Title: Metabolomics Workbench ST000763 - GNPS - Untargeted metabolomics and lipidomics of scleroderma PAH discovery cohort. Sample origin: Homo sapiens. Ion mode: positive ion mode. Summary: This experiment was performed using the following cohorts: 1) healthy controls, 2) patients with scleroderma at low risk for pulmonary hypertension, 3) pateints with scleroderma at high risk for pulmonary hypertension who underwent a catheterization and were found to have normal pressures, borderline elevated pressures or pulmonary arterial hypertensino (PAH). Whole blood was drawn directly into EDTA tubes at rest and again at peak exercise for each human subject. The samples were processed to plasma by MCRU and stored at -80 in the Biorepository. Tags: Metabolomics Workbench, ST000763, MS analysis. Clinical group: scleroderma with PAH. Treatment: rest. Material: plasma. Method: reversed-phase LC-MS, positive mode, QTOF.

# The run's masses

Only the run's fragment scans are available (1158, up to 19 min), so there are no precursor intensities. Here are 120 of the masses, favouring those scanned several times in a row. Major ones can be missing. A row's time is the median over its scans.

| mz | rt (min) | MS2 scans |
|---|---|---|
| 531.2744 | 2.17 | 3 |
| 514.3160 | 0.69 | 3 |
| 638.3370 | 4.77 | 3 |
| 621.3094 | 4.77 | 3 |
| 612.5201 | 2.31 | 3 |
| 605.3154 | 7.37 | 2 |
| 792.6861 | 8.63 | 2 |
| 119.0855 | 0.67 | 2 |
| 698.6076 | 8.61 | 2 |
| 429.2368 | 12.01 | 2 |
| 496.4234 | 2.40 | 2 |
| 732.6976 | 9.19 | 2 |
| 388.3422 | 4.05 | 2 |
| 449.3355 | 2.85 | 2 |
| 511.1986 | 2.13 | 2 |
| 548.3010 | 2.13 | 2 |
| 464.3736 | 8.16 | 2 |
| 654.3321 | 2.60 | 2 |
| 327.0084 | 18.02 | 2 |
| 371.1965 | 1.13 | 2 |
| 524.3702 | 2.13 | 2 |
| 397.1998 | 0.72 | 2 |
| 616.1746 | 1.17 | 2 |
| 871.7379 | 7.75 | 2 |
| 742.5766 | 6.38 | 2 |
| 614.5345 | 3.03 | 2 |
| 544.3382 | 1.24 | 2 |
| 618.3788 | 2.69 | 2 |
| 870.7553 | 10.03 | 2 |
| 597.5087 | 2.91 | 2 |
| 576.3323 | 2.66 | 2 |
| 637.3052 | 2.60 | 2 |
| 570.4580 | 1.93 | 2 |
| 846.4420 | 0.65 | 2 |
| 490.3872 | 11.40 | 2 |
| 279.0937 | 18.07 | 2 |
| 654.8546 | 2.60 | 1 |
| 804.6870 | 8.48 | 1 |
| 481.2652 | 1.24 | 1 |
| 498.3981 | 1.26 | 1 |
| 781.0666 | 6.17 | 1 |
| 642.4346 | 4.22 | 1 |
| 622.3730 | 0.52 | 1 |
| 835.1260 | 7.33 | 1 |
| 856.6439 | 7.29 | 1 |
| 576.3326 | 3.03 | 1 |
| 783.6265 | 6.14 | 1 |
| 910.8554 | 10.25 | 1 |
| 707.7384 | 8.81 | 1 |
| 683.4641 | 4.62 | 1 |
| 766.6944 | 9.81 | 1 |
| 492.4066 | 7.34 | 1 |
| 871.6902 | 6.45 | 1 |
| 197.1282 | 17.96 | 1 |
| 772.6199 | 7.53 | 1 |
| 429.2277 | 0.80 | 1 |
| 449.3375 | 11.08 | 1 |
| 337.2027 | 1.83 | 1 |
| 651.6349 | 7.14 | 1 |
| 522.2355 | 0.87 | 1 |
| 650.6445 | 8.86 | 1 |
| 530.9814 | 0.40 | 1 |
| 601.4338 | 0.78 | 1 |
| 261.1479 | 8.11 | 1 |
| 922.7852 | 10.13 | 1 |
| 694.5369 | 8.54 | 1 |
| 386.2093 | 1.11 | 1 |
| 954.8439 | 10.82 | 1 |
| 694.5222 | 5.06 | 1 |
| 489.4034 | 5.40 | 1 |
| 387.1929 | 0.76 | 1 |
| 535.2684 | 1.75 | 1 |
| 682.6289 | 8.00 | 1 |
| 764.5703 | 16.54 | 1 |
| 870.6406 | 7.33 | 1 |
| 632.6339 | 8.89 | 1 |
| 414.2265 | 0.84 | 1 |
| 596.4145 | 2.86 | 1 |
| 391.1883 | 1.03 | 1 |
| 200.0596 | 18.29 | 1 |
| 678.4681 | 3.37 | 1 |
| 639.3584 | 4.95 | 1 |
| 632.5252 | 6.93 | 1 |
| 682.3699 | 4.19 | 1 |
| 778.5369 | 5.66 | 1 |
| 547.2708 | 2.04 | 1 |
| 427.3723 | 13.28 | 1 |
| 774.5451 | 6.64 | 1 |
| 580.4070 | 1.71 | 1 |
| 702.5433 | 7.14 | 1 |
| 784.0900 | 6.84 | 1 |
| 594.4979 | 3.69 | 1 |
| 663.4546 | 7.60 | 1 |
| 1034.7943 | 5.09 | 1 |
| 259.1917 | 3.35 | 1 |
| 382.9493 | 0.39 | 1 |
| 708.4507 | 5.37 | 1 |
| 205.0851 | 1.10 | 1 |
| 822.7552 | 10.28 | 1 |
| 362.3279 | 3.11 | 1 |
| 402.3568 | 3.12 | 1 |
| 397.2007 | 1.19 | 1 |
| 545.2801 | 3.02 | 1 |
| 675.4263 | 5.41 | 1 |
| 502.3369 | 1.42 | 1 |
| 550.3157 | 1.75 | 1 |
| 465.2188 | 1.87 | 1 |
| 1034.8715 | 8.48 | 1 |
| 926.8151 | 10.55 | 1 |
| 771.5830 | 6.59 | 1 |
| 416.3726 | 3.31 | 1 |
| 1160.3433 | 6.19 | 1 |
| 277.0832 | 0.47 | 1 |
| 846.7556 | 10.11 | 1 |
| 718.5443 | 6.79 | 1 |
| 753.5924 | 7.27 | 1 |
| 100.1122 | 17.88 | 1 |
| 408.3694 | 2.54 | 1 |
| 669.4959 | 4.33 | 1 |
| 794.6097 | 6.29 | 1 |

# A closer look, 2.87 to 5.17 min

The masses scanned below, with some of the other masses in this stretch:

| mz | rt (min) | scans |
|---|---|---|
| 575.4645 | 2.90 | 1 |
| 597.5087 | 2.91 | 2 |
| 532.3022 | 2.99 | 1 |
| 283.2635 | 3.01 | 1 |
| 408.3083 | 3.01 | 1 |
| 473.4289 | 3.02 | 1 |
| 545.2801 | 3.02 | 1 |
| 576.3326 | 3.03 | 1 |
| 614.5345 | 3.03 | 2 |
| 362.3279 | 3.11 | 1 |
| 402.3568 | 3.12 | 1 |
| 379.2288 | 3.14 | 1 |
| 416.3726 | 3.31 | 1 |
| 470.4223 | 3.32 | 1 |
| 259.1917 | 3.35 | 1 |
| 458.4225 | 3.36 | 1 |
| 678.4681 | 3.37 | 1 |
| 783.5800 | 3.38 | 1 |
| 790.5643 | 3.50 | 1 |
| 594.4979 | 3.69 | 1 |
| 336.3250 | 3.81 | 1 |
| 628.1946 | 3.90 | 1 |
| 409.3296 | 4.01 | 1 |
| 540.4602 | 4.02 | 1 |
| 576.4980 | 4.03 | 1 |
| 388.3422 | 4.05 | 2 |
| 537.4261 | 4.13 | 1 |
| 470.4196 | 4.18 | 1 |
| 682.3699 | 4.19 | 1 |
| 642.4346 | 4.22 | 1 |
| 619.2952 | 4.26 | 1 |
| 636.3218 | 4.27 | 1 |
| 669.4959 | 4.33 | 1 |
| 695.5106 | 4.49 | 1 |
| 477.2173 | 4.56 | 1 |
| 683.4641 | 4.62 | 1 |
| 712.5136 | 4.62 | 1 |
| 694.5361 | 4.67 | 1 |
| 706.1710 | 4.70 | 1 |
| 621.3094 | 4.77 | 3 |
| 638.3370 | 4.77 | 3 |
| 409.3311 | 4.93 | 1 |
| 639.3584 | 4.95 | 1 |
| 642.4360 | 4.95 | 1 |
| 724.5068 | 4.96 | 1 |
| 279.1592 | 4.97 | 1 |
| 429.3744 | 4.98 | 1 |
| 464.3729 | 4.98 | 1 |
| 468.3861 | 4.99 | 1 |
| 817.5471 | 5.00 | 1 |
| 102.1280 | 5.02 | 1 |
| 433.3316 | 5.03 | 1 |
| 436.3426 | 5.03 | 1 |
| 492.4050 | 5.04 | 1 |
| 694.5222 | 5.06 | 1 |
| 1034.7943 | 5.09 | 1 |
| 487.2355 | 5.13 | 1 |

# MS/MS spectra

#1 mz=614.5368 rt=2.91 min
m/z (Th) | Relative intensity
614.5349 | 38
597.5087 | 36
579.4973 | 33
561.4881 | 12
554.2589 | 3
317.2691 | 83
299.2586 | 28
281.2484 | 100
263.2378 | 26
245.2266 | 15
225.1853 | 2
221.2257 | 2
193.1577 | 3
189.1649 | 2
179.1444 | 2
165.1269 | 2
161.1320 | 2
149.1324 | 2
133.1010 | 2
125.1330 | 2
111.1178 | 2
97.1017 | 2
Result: Likely formula C36H68O6 ([M+NH4]+, ion C36H72NO6+).
Assigned peaks: m/z 245.2266 C18H29+ | m/z 263.2378 C18H31O+ | m/z 281.2484 C18H33O2+ | m/z 299.2586 C18H35O3+ | m/z 317.2691 C18H37O4+ | m/z 561.4881 C36H65O4+ (2 H2O + NH3 lost) | m/z 579.4973 C36H67O5+ (H2O + NH3 lost) | m/z 597.5087 C36H69O6+ (NH3 lost) | m/z 614.5349 C36H72NO6+ (precursor)

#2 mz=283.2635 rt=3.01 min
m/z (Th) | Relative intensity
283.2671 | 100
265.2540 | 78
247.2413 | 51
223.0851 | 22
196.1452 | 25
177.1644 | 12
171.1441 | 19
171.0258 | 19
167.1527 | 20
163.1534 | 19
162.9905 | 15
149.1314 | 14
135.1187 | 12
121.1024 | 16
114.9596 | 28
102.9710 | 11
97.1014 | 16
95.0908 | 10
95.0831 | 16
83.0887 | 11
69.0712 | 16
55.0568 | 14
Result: Mass differences fit H2O to 265.2540, 2 H2O to 247.2413. Fragments with one fitting formula: 97.1014 C7H13+.

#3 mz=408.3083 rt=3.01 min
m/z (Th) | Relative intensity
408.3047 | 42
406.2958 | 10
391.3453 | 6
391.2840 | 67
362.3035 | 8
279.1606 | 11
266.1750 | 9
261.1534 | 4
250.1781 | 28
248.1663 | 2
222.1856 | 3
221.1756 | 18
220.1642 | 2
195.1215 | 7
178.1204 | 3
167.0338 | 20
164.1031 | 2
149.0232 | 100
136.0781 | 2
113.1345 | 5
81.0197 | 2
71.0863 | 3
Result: Likely formula C24H38O4 ([M+NH4]+, ion C24H42NO4+). Class: Benzene and substituted derivatives.
Assigned peaks: m/z 149.0232 C8H5O3+ | m/z 167.0338 C8H7O4+ | m/z 221.1756 C11H25O4+ | m/z 266.1750 C15H24NO3+ | m/z 279.1606 C16H23O4+ | m/z 362.3035 C23H40NO2+ (CH2O2 lost) | m/z 391.2840 C24H39O4+ (NH3 lost)

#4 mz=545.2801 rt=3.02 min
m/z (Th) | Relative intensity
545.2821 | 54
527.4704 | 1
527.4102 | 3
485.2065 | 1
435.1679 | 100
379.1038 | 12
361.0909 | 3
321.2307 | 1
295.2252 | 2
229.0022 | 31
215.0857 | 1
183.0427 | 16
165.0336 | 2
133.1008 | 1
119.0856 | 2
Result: Level 4: C34H35F3N2O | [M+H]+.
Assigned peaks: m/z 183.0427 C10H6F3+ | m/z 379.1038 C22H14F3N2O+ | m/z 435.1679 C26H22F3N2O+ | m/z 545.2821 C34H36F3N2O+ (precursor)

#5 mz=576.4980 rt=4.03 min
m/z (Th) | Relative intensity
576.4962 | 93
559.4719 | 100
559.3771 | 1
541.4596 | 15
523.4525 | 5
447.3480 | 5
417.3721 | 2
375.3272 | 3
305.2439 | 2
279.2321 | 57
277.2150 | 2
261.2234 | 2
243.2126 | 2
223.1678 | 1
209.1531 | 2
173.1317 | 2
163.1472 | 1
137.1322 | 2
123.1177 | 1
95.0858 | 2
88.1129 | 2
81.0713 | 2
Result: Likely formula C36H62O4 ([M+NH4]+, ion C36H66NO4+). Class: Fatty Acyls.
Assigned peaks: m/z 279.2321 C18H31O2+ | m/z 447.3480 C28H47O4+ | m/z 523.4525 C36H59O2+ (2 H2O + NH3 lost) | m/z 541.4596 C36H61O3+ (H2O + NH3 lost) | m/z 559.4719 C36H63O4+ (NH3 lost) | m/z 576.4962 C36H66NO4+ (precursor)

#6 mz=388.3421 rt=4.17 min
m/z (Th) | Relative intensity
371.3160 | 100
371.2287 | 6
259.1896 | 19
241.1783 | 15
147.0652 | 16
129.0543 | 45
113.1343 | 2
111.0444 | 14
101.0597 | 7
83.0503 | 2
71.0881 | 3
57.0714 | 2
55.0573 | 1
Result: The ion is C22H46NO4+. Class: Fatty Acyls.
Assigned peaks: m/z 101.0597 C5H9O2+ | m/z 111.0444 C6H7O2+ | m/z 129.0543 C6H9O3+ | m/z 147.0652 C6H11O4+ | m/z 259.1896 C14H27O4+ | m/z 371.3160 C22H43O4+ (NH3 lost)

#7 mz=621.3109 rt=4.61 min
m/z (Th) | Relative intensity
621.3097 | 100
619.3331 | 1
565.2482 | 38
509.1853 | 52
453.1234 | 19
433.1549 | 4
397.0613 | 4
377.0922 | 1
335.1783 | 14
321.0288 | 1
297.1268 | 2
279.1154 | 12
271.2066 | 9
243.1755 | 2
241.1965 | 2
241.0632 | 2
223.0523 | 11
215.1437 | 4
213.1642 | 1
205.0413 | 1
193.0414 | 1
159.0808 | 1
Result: Likely formula C33H50O7P2 ([M+H]+, ion C33H51O7P2+). Class: Benzene and substituted derivatives.
Assigned peaks: m/z 215.1437 C15H19O+ | m/z 223.0523 C11H12O3P+ | m/z 271.2066 C19H27O+ | m/z 397.0613 C17H19O7P2+ | m/z 433.1549 C19H31O7P2+ | m/z 453.1234 C21H27O7P2+ | m/z 509.1853 C25H35O7P2+ | m/z 565.2482 C29H43O7P2+ (C4H8 lost) | m/z 621.3097 C33H51O7P2+ (precursor)

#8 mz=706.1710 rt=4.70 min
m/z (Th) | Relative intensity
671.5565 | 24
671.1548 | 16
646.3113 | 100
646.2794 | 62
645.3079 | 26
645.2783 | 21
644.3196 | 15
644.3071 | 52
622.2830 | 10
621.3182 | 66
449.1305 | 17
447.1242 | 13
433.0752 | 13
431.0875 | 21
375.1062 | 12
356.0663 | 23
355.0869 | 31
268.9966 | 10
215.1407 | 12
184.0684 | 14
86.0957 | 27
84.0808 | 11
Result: Fragments with one fitting formula: 86.0957 C5H12N+, 84.0808 C5H10N+.

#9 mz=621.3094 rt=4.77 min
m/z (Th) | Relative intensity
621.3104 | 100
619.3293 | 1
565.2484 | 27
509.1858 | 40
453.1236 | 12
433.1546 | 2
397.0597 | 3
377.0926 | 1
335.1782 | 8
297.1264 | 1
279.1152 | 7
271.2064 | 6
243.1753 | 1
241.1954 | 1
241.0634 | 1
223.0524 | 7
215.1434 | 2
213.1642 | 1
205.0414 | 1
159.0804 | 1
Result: Likely formula C33H50O7P2 ([M+H]+, ion C33H51O7P2+). Class: Benzene and substituted derivatives.
Assigned peaks: m/z 215.1434 C15H19O+ | m/z 223.0524 C11H12O3P+ | m/z 271.2064 C19H27O+ | m/z 397.0597 C17H19O7P2+ | m/z 433.1546 C19H31O7P2+ | m/z 453.1236 C21H27O7P2+ | m/z 509.1858 C25H35O7P2+ | m/z 565.2484 C29H43O7P2+ (C4H8 lost) | m/z 621.3104 C33H51O7P2+ (precursor)

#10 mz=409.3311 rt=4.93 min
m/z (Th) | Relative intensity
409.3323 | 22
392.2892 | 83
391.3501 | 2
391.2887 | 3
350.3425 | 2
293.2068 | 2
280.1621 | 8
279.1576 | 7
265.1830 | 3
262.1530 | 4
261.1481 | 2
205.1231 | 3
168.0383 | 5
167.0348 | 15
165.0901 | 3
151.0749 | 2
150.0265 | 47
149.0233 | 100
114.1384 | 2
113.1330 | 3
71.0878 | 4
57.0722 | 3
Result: Tentative composition C25H45O4+. This scan alone may not settle the call.

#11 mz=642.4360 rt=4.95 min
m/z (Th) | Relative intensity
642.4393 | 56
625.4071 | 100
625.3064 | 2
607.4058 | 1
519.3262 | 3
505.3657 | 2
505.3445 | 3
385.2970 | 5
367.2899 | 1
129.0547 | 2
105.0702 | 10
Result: Tentative composition C38H60NO7+.
Assigned peaks: m/z 105.0702 C8H9+ | m/z 385.2970 C22H41O5+ | m/z 625.4071 C38H57O7+ (NH3 lost) | m/z 642.4393 C38H60NO7+ (precursor)
Possible structures for C38H56O7 [M+NH4]+ (probability): CCCCCCCCCCCCCCCC(=O)OCC(O)C1OC(c2ccc(C)cc2)OC2COC(c3ccc(C)cc3)OC21 (in silico): 10% | something else: 90%

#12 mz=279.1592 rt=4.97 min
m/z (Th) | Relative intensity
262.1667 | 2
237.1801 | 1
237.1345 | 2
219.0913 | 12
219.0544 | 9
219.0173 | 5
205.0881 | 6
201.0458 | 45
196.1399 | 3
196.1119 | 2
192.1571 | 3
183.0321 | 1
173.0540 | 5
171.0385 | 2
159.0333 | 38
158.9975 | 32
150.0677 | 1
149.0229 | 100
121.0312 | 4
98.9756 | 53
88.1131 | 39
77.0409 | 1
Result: Reads as calcium adduct ion (CaC10H27N2O4+).

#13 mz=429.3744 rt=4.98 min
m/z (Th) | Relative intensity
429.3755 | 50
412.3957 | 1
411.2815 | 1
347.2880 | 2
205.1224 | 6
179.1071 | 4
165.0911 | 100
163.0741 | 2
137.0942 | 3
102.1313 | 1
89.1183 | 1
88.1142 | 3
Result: Likely formula C29H48O2 ([M+H]+, ion C29H49O2+). Class: Prenol lipids.
Assigned peaks: m/z 165.0911 C10H13O2+ | m/z 179.1071 C11H15O2+ | m/z 205.1224 C13H17O2+ | m/z 429.3755 C29H49O2+ (precursor)
Possible structures for C29H48O2 [M+H]+ (probability): Cc1c(C)c2c(c(C)c1O)CCC(C)(C=CCC(C)CCCC(C)CCCC(C)C)O2: 19% | Cc1c(C)c2c(c(C)c1O)CCC(C)(CCCC(C)CCCC(C)CCC1CC1C)O2: 5% | C=C(C)C(CCC(C)CCCC(C)C)CCC1(C)CCc2c(C)c(O)c(C)c(C)c2O1: 4% | CCCCCCCCCCCCCC=CCC1(C)CCc2c(C)c(O)c(C)c(C)c2O1: 3% | something else: 69%

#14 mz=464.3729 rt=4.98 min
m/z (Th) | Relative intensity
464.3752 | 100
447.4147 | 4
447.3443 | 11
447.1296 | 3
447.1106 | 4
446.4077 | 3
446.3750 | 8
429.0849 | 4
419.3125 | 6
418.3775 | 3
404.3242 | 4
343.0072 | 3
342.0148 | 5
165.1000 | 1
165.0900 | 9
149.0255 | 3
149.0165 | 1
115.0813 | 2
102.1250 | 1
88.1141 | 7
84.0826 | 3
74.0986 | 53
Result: Tentative composition C28H50NO4+. This scan alone may not settle the call.

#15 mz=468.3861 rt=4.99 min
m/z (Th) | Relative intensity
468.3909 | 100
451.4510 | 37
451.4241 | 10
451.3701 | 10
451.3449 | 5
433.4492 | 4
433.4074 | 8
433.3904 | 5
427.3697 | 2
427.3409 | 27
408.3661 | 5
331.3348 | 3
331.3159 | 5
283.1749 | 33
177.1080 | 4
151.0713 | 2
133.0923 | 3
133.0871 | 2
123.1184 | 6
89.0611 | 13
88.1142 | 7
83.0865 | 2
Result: The ion is C24H54NO7+. This scan alone may not settle the call.

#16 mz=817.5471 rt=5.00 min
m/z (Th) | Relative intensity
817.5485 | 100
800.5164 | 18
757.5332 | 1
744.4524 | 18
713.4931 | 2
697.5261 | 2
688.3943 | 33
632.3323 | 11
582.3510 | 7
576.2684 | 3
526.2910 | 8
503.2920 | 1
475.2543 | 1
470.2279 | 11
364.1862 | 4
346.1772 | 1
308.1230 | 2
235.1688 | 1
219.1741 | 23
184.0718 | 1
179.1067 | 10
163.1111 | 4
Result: Tentative composition C48H73N4O7+. This scan alone may not settle the call.
Assigned peaks: m/z 163.1111 C11H15O+ | m/z 179.1067 C11H15O2+ | m/z 219.1741 C15H23O+ | m/z 308.1230 C14H18N3O5+ | m/z 364.1862 C18H26N3O5+ | m/z 470.2279 C25H32N3O6+ | m/z 526.2910 C29H40N3O6+ | m/z 576.2684 C32H38N3O7+ | m/z 582.3510 C33H48N3O6+ | m/z 632.3323 C36H46N3O7+ | m/z 688.3943 C40H54N3O7+ | m/z 713.4931 C45H65N2O5+ | m/z 800.5164 C48H70N3O7+ (NH3 lost) | m/z 817.5485 C48H73N4O7+ (precursor)

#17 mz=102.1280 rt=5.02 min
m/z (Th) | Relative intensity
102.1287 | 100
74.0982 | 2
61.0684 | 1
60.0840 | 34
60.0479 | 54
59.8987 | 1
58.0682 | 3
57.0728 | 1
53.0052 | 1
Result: Tentative composition C6H16N+.

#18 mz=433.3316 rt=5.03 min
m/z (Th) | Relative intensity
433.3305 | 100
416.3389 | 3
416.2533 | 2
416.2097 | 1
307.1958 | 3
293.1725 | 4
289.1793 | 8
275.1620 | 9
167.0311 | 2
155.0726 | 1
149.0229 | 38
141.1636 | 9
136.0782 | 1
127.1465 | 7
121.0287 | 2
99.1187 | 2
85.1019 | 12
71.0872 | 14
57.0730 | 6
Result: The ion is C27H45O4+. This scan alone may not settle the call.
Assigned peaks: m/z 85.1019 C6H13+ | m/z 121.0287 C7H5O2+ | m/z 141.1636 C10H21+ | m/z 149.0229 C8H5O3+ | m/z 289.1793 C18H25O3+ | m/z 433.3305 C27H45O4+ (precursor)

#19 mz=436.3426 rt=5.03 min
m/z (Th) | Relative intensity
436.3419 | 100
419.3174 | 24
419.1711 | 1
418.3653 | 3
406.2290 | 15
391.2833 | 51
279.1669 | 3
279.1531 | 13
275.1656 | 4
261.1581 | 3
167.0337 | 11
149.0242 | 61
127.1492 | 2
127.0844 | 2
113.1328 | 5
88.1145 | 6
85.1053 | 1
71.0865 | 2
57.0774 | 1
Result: [M+NH4]+ of C26H42O4; probably Diisononyl phthalate, CC(C)CCCCCCOC(=O)c1ccccc1C(=O)OCCCCCCC(C)C or a near isomer. Class: Benzene and substituted derivatives.
Assigned peaks: m/z 113.1328 C8H17+ | m/z 149.0242 C8H5O3+ | m/z 167.0337 C8H7O4+ | m/z 391.2833 C24H39O4+ (C2H7N lost) | m/z 419.3174 C26H43O4+ (NH3 lost) | m/z 436.3419 C26H46NO4+ (precursor)

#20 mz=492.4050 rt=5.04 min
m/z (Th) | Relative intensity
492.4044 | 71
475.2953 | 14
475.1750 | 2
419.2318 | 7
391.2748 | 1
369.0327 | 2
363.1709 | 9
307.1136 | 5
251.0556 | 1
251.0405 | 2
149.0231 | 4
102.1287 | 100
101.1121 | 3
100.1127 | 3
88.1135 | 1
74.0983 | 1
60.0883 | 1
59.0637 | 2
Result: Fragments with one fitting formula: 102.1287 C6H16N+. Ranked ion formulas (unconfirmed): C30H54NO4+ 0.29.

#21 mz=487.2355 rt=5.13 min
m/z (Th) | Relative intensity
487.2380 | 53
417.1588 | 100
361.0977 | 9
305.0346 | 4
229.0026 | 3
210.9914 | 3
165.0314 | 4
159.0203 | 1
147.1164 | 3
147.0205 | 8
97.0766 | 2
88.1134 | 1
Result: Likely formula C24H40O6P2 ([M+H]+, ion C24H41O6P2+).
Assigned peaks: m/z 147.0205 C5H8O3P+ | m/z 361.0977 C15H23O6P2+ | m/z 417.1588 C19H31O6P2+ (C5H10 lost) | m/z 487.2380 C24H41O6P2+ (precursor)
Possible structures for C24H40O6P2 [M+H]+ (probability): CC(C)(C)COP1OCC2(CO1)COP(Oc1ccc(C(C)(C)C)cc1C(C)(C)C)OC2 (in silico): 20% | something else: 80%

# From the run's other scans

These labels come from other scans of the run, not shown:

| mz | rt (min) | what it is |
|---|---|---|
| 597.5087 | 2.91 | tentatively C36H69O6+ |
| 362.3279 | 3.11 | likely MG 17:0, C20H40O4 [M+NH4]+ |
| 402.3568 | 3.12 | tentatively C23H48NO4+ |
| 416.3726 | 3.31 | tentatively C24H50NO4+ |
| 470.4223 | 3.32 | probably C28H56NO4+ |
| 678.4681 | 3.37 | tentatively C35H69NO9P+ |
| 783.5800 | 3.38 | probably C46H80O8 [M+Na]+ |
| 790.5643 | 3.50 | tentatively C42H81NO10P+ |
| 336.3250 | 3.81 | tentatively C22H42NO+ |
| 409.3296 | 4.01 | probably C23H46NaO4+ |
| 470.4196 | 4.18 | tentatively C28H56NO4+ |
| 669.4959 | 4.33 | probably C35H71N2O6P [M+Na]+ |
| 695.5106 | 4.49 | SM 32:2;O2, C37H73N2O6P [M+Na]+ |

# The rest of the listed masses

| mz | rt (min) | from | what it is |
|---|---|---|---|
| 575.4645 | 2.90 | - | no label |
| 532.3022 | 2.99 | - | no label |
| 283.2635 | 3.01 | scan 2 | no label |
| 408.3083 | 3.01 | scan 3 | probably C24H38O4 [M+NH4]+ |
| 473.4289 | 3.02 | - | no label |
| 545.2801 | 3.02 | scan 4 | probably C34H35F3N2O [M+H]+ |
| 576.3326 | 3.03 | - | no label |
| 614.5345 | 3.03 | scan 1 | probably C36H68O6 [M+NH4]+ |
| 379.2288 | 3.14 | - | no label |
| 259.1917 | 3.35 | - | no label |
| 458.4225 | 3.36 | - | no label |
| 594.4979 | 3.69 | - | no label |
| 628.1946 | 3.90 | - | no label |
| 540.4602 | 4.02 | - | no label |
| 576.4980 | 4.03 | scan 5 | probably C36H62O4 [M+NH4]+ |
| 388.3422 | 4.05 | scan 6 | C22H46NO4+ |
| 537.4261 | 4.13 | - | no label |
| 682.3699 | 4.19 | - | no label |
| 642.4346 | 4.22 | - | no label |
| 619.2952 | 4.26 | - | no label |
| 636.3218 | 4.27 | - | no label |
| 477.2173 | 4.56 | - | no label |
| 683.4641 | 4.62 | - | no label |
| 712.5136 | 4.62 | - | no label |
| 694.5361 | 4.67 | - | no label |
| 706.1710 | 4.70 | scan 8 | no label |
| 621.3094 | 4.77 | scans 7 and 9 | probably C33H50O7P2 [M+H]+ |
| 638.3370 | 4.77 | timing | probably [M+NH4]+ of the molecule that gives 621.3094 (C33H50O7P2) |
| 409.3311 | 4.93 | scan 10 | tentatively C25H45O4+ |
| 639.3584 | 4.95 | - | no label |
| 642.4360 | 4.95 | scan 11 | tentatively C38H60NO7+ |
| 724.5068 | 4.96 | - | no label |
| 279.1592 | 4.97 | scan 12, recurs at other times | probably a calcium adduct ion (perhaps background, or a peak's tail) |
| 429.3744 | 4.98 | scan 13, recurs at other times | probably C29H48O2 [M+H]+ (perhaps background, or a peak's tail) |
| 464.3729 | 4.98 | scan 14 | tentatively C28H50NO4+ |
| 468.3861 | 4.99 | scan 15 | probably C24H54NO7+ |
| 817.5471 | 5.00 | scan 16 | tentatively C48H73N4O7+ |
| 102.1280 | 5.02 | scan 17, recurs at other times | tentatively C6H16N+ (perhaps background, or a peak's tail) |
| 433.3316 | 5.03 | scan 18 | probably C27H45O4+ |
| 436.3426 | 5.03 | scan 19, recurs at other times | likely Diisononyl phthalate or an isomer, C26H42O4 [M+NH4]+, usually a lab contaminant (perhaps background, or a peak's tail) |
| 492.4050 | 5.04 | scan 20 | no label |
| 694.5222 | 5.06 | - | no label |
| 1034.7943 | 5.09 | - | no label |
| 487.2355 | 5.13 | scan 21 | probably C24H40O6P2 [M+H]+ |

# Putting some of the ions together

- At 4.77 min, 2 masses probably come from one molecule, C33H50O7P2: 621.3094 [M+H]+ and 638.3370 [M+NH4]+.